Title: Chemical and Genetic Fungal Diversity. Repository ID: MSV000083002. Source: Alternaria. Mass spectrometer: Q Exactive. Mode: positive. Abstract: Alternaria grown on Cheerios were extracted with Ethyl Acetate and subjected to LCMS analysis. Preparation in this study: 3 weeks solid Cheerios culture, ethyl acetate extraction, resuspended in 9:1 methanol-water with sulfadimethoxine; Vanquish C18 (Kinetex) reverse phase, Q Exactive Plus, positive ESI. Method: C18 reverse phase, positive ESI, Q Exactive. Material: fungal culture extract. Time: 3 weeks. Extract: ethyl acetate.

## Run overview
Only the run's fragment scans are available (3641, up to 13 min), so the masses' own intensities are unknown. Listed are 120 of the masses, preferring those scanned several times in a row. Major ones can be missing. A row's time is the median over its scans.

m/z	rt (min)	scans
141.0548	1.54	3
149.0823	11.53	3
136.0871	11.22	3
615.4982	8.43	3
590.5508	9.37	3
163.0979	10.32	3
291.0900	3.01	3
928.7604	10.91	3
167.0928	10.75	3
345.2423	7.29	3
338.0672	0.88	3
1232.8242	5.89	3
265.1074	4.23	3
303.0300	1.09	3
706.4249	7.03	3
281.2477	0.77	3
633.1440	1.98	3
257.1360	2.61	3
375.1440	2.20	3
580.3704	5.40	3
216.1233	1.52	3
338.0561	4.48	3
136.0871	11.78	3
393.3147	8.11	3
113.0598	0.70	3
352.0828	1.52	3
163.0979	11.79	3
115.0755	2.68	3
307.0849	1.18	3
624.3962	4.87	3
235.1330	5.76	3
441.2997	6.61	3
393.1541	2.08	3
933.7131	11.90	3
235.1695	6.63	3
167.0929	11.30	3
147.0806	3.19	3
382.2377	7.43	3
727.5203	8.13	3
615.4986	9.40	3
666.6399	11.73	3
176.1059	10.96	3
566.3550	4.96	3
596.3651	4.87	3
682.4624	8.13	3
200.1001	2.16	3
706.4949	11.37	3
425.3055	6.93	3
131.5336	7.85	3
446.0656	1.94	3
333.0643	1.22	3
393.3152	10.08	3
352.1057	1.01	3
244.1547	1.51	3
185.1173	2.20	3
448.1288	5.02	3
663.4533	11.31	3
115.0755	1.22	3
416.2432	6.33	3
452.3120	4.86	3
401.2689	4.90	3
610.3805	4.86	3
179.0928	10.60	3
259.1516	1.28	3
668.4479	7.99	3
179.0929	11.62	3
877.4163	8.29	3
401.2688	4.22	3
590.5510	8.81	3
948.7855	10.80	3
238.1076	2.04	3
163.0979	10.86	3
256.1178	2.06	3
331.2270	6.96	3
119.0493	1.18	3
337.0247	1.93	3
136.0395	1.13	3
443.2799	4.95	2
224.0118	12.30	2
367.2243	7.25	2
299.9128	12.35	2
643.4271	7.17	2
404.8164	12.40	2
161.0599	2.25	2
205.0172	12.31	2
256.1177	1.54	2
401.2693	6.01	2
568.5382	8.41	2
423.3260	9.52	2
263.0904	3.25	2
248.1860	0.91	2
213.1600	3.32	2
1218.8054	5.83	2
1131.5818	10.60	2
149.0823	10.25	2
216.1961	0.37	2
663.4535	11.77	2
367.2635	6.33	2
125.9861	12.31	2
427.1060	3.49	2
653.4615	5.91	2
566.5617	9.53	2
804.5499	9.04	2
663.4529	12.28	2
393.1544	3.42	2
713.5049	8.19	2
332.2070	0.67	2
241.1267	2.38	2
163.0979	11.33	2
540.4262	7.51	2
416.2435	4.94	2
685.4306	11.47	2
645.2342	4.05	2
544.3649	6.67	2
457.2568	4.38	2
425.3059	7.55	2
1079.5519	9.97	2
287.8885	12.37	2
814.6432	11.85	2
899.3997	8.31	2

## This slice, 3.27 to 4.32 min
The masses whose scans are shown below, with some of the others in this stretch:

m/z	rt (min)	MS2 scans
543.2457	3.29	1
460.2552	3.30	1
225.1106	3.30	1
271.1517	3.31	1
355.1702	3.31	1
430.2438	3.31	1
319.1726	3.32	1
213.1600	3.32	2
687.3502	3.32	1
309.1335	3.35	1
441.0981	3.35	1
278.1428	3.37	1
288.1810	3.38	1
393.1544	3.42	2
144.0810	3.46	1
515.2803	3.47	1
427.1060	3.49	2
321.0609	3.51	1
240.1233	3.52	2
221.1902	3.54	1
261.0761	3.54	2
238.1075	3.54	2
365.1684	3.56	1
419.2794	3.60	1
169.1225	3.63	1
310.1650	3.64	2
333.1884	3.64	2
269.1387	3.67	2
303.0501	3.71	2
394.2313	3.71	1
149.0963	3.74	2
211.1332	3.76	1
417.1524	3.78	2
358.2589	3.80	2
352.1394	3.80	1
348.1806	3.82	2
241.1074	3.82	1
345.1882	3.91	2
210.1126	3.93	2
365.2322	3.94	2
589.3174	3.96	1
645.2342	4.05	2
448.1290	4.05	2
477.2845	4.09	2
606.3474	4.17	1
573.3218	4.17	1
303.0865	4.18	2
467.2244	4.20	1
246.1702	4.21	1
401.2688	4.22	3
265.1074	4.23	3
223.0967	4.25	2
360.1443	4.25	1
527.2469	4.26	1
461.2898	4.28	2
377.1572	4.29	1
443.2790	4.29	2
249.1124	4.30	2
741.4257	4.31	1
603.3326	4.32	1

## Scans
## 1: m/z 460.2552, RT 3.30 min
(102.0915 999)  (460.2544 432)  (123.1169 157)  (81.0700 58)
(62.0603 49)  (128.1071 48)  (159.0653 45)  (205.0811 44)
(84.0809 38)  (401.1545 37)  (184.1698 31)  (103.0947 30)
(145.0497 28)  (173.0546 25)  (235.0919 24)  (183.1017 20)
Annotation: Tentative composition C22H38NO9+. A better scan would help confirm this. (p = 0.64).
Peak assignments:
- 460.2544 C22H38NO9+ precursor
- 159.0653 C7H11O4+
- 128.1071 C7H14NO+
- 123.1169 C9H15+
- 102.0915 C5H12NO+
- 81.0700 C6H9+
- 62.0603 C2H8NO+
Possible structures for C22H37NO9 [M+H]+ (probability):
- COC(=O)CCC(=O)OCCOC(=O)CCC(=O)OCCN1C(C)(C)CC(O)CC1(C)C (in silico): 10%
- something else: 90%

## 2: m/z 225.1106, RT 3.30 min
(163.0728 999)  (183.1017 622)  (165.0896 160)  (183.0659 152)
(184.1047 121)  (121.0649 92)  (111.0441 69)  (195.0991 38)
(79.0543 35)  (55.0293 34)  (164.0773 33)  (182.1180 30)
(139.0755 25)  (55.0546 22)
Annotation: Mass differences fit C2H4O2 to 165.0896. Low-mass fragments fit 121.0649 C8H9O+, 111.0441 C6H7O2+.

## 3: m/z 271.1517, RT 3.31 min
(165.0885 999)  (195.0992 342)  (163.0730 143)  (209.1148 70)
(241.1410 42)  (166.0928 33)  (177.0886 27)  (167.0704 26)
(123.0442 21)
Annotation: Tentative composition C12H24NaO5+. Another ion of the same compound would help confirm this. (p = 0.85).
Peak assignments:
- 241.1410 C11H22NaO4+ (CH2O lost)
- 209.1148 C10H18NaO3+ (C2H6O2 lost)
- 195.0992 C9H16NaO3+ (C3H8O2 lost)
- 165.0885 C8H14NaO2+

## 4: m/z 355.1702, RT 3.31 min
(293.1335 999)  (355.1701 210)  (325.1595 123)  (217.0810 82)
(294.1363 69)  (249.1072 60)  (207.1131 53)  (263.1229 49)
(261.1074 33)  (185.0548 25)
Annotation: Tentative composition C12H24N6NaO5+. (p = 0.67).
Peak assignments:
- 355.1701 C12H24N6NaO5+ precursor
- 325.1595 C11H22N6NaO4+ (CH2O lost)
- 293.1335 C10H18N6NaO3+ (C2H6O2 lost)
- 263.1229 C9H16N6NaO2+ (C3H8O3 lost)
- 249.1072 C8H14N6NaO2+
Possible structures for C12H24N6O5 [M+Na]+ (probability):
- COCN(COC)c1nc(NCO)nc(N(COC)COC)n1: 20%
- COCNc1nc(N(CO)COC)nc(N(COC)COC)n1: 15%
- something else: 65%

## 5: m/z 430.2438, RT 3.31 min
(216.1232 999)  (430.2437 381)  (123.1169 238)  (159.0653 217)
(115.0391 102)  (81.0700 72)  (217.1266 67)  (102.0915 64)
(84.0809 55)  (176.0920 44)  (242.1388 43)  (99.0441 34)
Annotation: [M+H]+ of C21H35NO8, probably COC(=O)CCC(=O)OCCN1C(C)(C)CC(OC(=O)CCC(=O)OC)CC1(C)C. (p = 0.78). Likely class: Carboxylic acids and derivatives.
Peak assignments:
- 430.2437 C21H36NO8+ precursor
- 242.1388 C12H20NO4+
- 216.1232 C10H18NO4+
- 176.0920 C7H14NO4+
- 159.0653 C7H11O4+ from *CCOC(=O)CCC(=O)OC
- 123.1169 C9H15+
- 115.0391 C5H7O3+ from *C(=O)CCC(=O)OC
- 102.0915 C5H12NO+
- 84.0809 C5H10N+ tetrahydropyridinium (piperidine type)
- 81.0700 C6H9+
Possible structures for C21H35NO8 [M+H]+ (probability):
- COC(=O)CCC(=O)OCCN1C(C)(C)CC(OC(=O)CCC(=O)OC)CC1(C)C: 78%
- something else: 22%

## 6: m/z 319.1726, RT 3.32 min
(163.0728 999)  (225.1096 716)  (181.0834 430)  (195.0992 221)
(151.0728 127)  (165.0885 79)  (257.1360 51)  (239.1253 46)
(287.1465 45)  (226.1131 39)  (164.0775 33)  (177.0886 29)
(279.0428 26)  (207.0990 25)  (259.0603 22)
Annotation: [M+H]+ of C11H22N6O5; a weak lead is COCN(CO)c1nc(NCO)nc(N(COC)COC)n1 or something close to it. (p = 0.52).
Peak assignments:
- 287.1465 C10H19N6O4+ (CH4O lost)
- 257.1360 C9H17N6O3+ (C2H6O2 lost)
- 239.1253 C9H15N6O2+
- 225.1096 C8H13N6O2+
- 165.0885 C6H9N6+
- 163.0728 C6H7N6+
Possible structures for C11H22N6O5 [M+H]+ (probability):
- COCN(CO)c1nc(NCO)nc(N(COC)COC)n1: 30%
- COCNc1nc(N(CO)COC)nc(N(CO)COC)n1: 24%
- something else: 46%

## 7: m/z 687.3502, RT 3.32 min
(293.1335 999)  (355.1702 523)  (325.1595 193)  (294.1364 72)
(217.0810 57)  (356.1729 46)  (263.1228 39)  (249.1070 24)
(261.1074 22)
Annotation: Tentative composition C24H48N12NaO10+. Another ion of the same compound would help confirm this. (p = 0.71).
Peak assignments:
- 217.0810 C7H10N6NaO+

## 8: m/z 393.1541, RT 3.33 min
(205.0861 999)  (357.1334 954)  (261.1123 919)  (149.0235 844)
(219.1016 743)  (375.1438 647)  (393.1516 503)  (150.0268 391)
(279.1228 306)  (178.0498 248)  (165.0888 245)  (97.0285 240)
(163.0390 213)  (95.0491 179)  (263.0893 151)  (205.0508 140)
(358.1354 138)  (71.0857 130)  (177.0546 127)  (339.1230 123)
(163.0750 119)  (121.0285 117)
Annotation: Mass differences fit H2O to 375.1438, 2 H2O to 357.1334, 3 H2O to 339.1230, C5H8O4 to 261.1123. Low-mass fragments fit 97.0285 C5H5O2+, 95.0491 C6H7O+, 71.0857 C5H11+.

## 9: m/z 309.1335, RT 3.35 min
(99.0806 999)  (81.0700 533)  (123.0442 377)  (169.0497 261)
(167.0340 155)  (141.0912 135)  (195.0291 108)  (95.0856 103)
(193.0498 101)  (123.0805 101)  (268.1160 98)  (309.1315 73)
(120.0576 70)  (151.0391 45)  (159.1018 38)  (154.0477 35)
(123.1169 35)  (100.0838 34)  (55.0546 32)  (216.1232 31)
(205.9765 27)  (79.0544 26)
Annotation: [M+H]+ of C16H20O6; best candidate, uncertain: 11-Hydroxycurvularin, CC1CCCC(O)CC(=O)c2c(O)cc(O)cc2CC(=O)O1. (p = 0.68).
Peak assignments:
- 309.1315 C16H21O6+ precursor
- 195.0291 C9H7O5+
- 193.0498 C10H9O4+
- 169.0497 C8H9O4+
- 167.0340 C8H7O4+
- 151.0391 C8H7O3+
- 141.0912 C8H13O2+
- 123.0805 C8H11O+
- 123.0442 C7H7O2+
- 99.0806 C6H11O+
- 95.0856 C7H11+
- 81.0700 C6H9+
Possible structures for C16H20O6 [M+H]+ (probability):
- 11-Hydroxycurvularin, CC1CCCC(O)CC(=O)c2c(O)cc(O)cc2CC(=O)O1: 68%
- Curvulone C, CC1CCCC(CC(=O)c2c(O)cc(O)cc2CC(=O)O)O1: 9%
- Sumalactone D, CC(O)C1CCCCC(=O)c2c(O)cc(O)cc2CC(=O)O1: 4%
- something else: 19%

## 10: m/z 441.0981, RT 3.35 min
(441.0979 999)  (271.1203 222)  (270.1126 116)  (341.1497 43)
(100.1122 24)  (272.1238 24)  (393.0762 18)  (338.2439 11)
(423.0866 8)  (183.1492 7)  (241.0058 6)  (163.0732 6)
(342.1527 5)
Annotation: Formula candidates: C20H23Cl2N2O5+, score 0.14. Low-mass fragments fit 100.1122 C6H14N+.

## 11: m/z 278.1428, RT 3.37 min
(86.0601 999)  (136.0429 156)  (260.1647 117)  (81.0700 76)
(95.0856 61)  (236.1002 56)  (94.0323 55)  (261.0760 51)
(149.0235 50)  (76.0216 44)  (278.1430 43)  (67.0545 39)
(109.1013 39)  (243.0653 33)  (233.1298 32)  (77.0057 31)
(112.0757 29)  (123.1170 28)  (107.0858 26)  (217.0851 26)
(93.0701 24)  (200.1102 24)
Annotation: Formula candidates: C12H24NO4S+, score 0.18. Low-mass fragments fit 95.0856 C7H11+, 86.0601 C4H8NO+, 81.0700 C6H9+.

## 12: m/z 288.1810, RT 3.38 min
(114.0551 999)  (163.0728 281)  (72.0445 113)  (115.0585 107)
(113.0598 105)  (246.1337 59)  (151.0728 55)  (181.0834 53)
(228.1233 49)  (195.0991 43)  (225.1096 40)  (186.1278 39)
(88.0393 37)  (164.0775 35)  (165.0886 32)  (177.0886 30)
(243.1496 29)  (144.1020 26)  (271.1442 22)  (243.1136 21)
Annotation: Tentative composition C14H26NO5+. (p = 0.61).
Peak assignments:
- 246.1337 C11H20NO5+ (C3H6 lost)
- 228.1233 C11H18NO4+ (C3H8O lost)
- 114.0551 C5H8NO2+
- 113.0598 C6H9O2+
- 72.0445 C3H6NO+
Possible structures for C14H25NO5 [M+H]+ (probability):
- CC(C)COCC(CC(C)C)NC(=O)C1OC1C(=O)O: 31%
- ditert-butyl 4-hydroxypyrrolidine-1,3-dicarboxylate, CC(C)(C)OC(=O)C1CN(C(=O)OC(C)(C)C)CC1O: 4%
- something else: 65%

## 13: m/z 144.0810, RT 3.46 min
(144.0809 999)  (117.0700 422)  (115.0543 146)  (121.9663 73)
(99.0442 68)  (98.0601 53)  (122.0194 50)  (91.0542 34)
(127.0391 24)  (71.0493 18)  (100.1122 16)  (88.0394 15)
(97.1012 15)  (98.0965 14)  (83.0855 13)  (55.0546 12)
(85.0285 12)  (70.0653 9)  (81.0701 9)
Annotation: Composition C10H10N+; not identified further. (p = 1.00).
Peak assignments:
- 144.0809 C10H10N+ precursor
- 117.0700 C9H9+ (HCN lost)
- 115.0543 C9H7+ (CH3N lost)
- 91.0542 C7H7+ (C3H3N lost)

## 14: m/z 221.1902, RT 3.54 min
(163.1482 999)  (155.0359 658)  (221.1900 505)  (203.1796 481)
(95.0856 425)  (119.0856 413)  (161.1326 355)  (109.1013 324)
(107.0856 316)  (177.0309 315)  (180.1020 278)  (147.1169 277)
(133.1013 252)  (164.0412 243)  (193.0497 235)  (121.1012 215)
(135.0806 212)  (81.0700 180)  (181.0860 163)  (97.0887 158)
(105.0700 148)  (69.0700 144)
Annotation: Composition C15H25O+; not identified further. (p = 1.00).
Peak assignments:
- 221.1900 C15H25O+ precursor
- 203.1796 C15H23+ (H2O lost)
- 163.1482 C12H19+ (C3H6O lost)
- 161.1326 C12H17+ (C3H8O lost)
- 147.1169 C11H15+ (C4H10O lost)
- 135.0806 C9H11O+ (C6H14 lost)
- 133.1013 C10H13+ (C5H12O lost)
- 121.1012 C9H13+
- 119.0856 C9H11+
- 109.1013 C8H13+
- 107.0856 C8H11+
- 105.0700 C8H9+
- 95.0856 C7H11+
- 81.0700 C6H9+
- 69.0700 C5H9+

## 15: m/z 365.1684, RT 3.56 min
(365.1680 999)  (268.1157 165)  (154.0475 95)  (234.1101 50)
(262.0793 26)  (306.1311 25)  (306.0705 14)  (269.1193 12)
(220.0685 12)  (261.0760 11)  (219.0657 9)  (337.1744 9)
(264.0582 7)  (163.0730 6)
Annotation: Likely formula C16H26N2O6 ([M+Na]+, ion C16H26N2NaO6+). (p = 0.92). Likely class: Carboxylic acids and derivatives.
Peak assignments:
- 365.1680 C16H26N2NaO6+ precursor
- 337.1744 C15H26N2NaO5+ (CO lost)
- 306.1311 C14H21NNaO5+ (C2H5NO lost)
- 268.1157 C11H19NNaO5+ (C5H7NO lost)
- 234.1101 C11H17NNaO3+
- 154.0475 C5H9NNaO3+

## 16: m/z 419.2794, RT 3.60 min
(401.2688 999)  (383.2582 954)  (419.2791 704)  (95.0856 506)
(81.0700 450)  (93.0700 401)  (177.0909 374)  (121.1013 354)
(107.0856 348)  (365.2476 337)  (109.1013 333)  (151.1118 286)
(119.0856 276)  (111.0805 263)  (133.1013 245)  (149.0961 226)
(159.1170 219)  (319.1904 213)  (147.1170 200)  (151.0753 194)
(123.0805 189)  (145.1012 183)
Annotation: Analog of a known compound (CC(CCC(=O)O)C1CCC2C3CC(=O)C4CC(O)CCC4(C)C3CCC12C); mass difference +27.9949, +CO. That gives C25H38O5 ([M+H]+). The formula is firmer than the structure.
Peak assignments:
- 419.2791 C25H39O5+ precursor
- 401.2688 C25H37O4+ (H2O lost)
- 383.2582 C25H35O3+ (2 H2O lost)
- 365.2476 C25H33O2+ (3 H2O lost)
- 159.1170 C12H15+
- 151.0753 C9H11O2+
- 149.0961 C10H13O+
- 147.1170 C11H15+
- 145.1012 C11H13+
- 133.1013 C10H13+
- 123.0805 C8H11O+
- 121.1013 C9H13+
- 119.0856 C9H11+
- 111.0805 C7H11O+
- 109.1013 C8H13+
- 107.0856 C8H11+
- 95.0856 C7H11+
- 93.0700 C7H9+
- 81.0700 C6H9+

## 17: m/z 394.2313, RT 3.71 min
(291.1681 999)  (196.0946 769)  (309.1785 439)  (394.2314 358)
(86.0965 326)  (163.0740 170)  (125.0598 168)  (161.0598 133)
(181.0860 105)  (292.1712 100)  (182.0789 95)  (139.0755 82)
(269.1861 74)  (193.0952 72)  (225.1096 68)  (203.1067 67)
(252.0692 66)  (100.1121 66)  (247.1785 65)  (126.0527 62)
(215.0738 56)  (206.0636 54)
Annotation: Likely formula C18H33N3O5 ([M+Na]+, ion C18H33N3NaO5+). (p = 0.94). Likely class: Carboxylic acids and derivatives.
Peak assignments:
- 394.2314 C18H33N3NaO5+ precursor
- 309.1785 C14H26N2NaO4+ (C4H7NO lost)
- 291.1681 C14H24N2NaO3+
- 269.1861 C14H25N2O3+
- 247.1785 C13H24N2NaO+
- 225.1096 C10H18NaO4+
- 203.1067 C13H15O2+
- 196.0946 C8H15NNaO3+
- 193.0952 C8H14N2NaO2+
- 182.0789 C7H13NNaO3+
- 181.0860 C10H13O3+
- 161.0598 C10H9O2+
- 139.0755 C8H11O2+
- 126.0527 C4H9NNaO2+
- 125.0598 C7H9O2+
- 100.1121 C6H14N+
- 86.0965 C5H12N+

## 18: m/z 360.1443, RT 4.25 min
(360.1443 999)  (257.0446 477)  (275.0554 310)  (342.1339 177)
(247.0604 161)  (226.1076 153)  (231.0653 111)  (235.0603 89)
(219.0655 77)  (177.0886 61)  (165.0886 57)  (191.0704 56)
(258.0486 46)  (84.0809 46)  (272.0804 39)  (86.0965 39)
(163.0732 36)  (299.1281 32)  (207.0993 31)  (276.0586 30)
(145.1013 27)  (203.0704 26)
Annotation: Likely formula C19H21NO6 ([M+H]+, ion C19H22NO6+). (p = 0.81).
Peak assignments:
- 360.1443 C19H22NO6+ precursor
- 342.1339 C19H20NO5+ (H2O lost)
- 299.1281 C18H19O4+ (CH3NO2 lost)
- 275.0554 C14H11O6+ (C5H11N lost)
- 257.0446 C14H9O5+
- 247.0604 C13H11O5+
- 235.0603 C12H11O5+
- 231.0653 C13H11O4+
- 226.1076 C11H16NO4+
- 219.0655 C12H11O4+
- 203.0704 C12H11O3+
- 191.0704 C11H11O3+
- 145.1013 C11H13+
- 86.0965 C5H12N+
- 84.0809 C5H10N+

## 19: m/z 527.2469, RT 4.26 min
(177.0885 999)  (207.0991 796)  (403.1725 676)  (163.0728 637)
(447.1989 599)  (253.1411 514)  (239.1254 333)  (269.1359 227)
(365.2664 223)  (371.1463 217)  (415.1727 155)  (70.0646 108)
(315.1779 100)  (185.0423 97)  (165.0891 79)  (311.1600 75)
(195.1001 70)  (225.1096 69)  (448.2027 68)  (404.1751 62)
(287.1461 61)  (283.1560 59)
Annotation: Low-mass fragments fit 70.0646 C4H8N+.

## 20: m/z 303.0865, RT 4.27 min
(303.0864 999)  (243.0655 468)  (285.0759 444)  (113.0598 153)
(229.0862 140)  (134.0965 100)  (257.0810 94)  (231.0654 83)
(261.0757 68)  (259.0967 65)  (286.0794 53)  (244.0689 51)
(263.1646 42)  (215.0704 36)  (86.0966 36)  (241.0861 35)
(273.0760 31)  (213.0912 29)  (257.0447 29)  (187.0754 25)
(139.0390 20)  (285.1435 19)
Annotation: Composition C16H15O6+; not identified further. (p = 1.00).
Peak assignments:
- 303.0864 C16H15O6+ precursor
- 285.0759 C16H13O5+ (H2O lost)
- 273.0760 C15H13O5+ (CH2O lost)
- 261.0757 C14H13O5+ (C2H2O lost)
- 259.0967 C15H15O4+ (CO2 lost)
- 257.0810 C15H13O4+ (CH2O2 lost)
- 257.0447 C14H9O5+ (C2H6O lost)
- 243.0655 C14H11O4+ (C2H4O2 lost)
- 241.0861 C15H13O3+ (CH2O3 lost)
- 231.0654 C13H11O4+ (C3H4O2 lost)
- 229.0862 C14H13O3+ (C2H2O3 lost)
- 215.0704 C13H11O3+ (C3H4O3 lost)
- 213.0912 C14H13O2+ (C2H2O4 lost)
- 187.0754 C12H11O2+
- 139.0390 C7H7O3+
- 113.0598 C6H9O2+

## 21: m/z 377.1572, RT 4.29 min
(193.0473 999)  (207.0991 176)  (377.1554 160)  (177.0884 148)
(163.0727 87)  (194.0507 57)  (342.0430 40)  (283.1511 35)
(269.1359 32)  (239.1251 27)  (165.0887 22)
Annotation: Likely formula C18H26O7 ([M+Na]+, ion C18H26NaO7+). (p = 0.93).
Peak assignments:
- 377.1554 C18H26NaO7+ precursor
- 207.0991 C10H16NaO3+
- 193.0473 C8H10NaO4+
- 177.0884 C9H14NaO2+
- 163.0727 C8H12NaO2+

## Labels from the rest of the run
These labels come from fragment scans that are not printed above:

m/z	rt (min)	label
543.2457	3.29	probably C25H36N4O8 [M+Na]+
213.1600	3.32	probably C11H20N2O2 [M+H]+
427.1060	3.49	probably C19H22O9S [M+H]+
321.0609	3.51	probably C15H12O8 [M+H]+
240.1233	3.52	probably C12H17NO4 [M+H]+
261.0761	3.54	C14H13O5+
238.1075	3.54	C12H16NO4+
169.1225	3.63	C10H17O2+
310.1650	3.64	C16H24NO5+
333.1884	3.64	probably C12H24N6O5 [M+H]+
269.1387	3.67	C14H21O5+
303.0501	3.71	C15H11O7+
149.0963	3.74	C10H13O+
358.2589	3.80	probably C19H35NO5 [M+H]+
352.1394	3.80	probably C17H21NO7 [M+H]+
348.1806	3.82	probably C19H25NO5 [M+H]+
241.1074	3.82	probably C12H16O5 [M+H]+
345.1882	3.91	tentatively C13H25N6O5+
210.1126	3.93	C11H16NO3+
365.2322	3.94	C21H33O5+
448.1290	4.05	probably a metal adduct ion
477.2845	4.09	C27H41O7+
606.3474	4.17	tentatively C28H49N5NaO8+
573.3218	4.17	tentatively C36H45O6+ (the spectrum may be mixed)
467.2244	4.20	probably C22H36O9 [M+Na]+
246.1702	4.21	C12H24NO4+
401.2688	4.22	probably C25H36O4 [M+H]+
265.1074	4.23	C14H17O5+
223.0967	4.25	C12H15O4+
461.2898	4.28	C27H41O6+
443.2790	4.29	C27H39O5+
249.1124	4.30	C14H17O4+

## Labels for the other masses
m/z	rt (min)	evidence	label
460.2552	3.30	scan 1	tentatively C22H38NO9+
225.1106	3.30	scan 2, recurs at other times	no label (perhaps background, or a peak's tail)
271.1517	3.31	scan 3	tentatively C12H24NaO5+
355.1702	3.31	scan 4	tentatively C12H24N6NaO5+
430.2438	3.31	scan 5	likely COC(=O)CCC(=O)OCCN1C(C)(C)CC(OC(=O)CCC(=O)OC)CC1(C)C, C21H35NO8 [M+H]+, usually a lab contaminant
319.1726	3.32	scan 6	tentatively COCN(CO)c1nc(NCO)nc(N(COC)COC)n1 or an isomer, C11H22N6O5 [M+H]+, usually a lab contaminant
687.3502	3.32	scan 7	tentatively C24H48N12NaO10+
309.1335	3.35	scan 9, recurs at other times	tentatively 11-Hydroxycurvularin, C16H20O6 [M+H]+ (perhaps background, or a peak's tail)
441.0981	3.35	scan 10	no label
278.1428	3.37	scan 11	no label
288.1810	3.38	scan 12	tentatively C14H26NO5+
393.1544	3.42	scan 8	no label
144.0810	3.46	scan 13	C10H10N+
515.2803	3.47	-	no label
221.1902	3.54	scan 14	C15H25O+
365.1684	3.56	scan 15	probably C16H26N2O6 [M+Na]+
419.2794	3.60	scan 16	probably C25H38O5 [M+H]+
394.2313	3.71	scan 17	probably C18H33N3O5 [M+Na]+
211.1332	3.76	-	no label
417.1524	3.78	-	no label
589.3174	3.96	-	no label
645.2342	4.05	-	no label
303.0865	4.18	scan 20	C16H15O6+
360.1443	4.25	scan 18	probably C19H21NO6 [M+H]+
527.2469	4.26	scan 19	no label
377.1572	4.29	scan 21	probably C18H26O7 [M+Na]+
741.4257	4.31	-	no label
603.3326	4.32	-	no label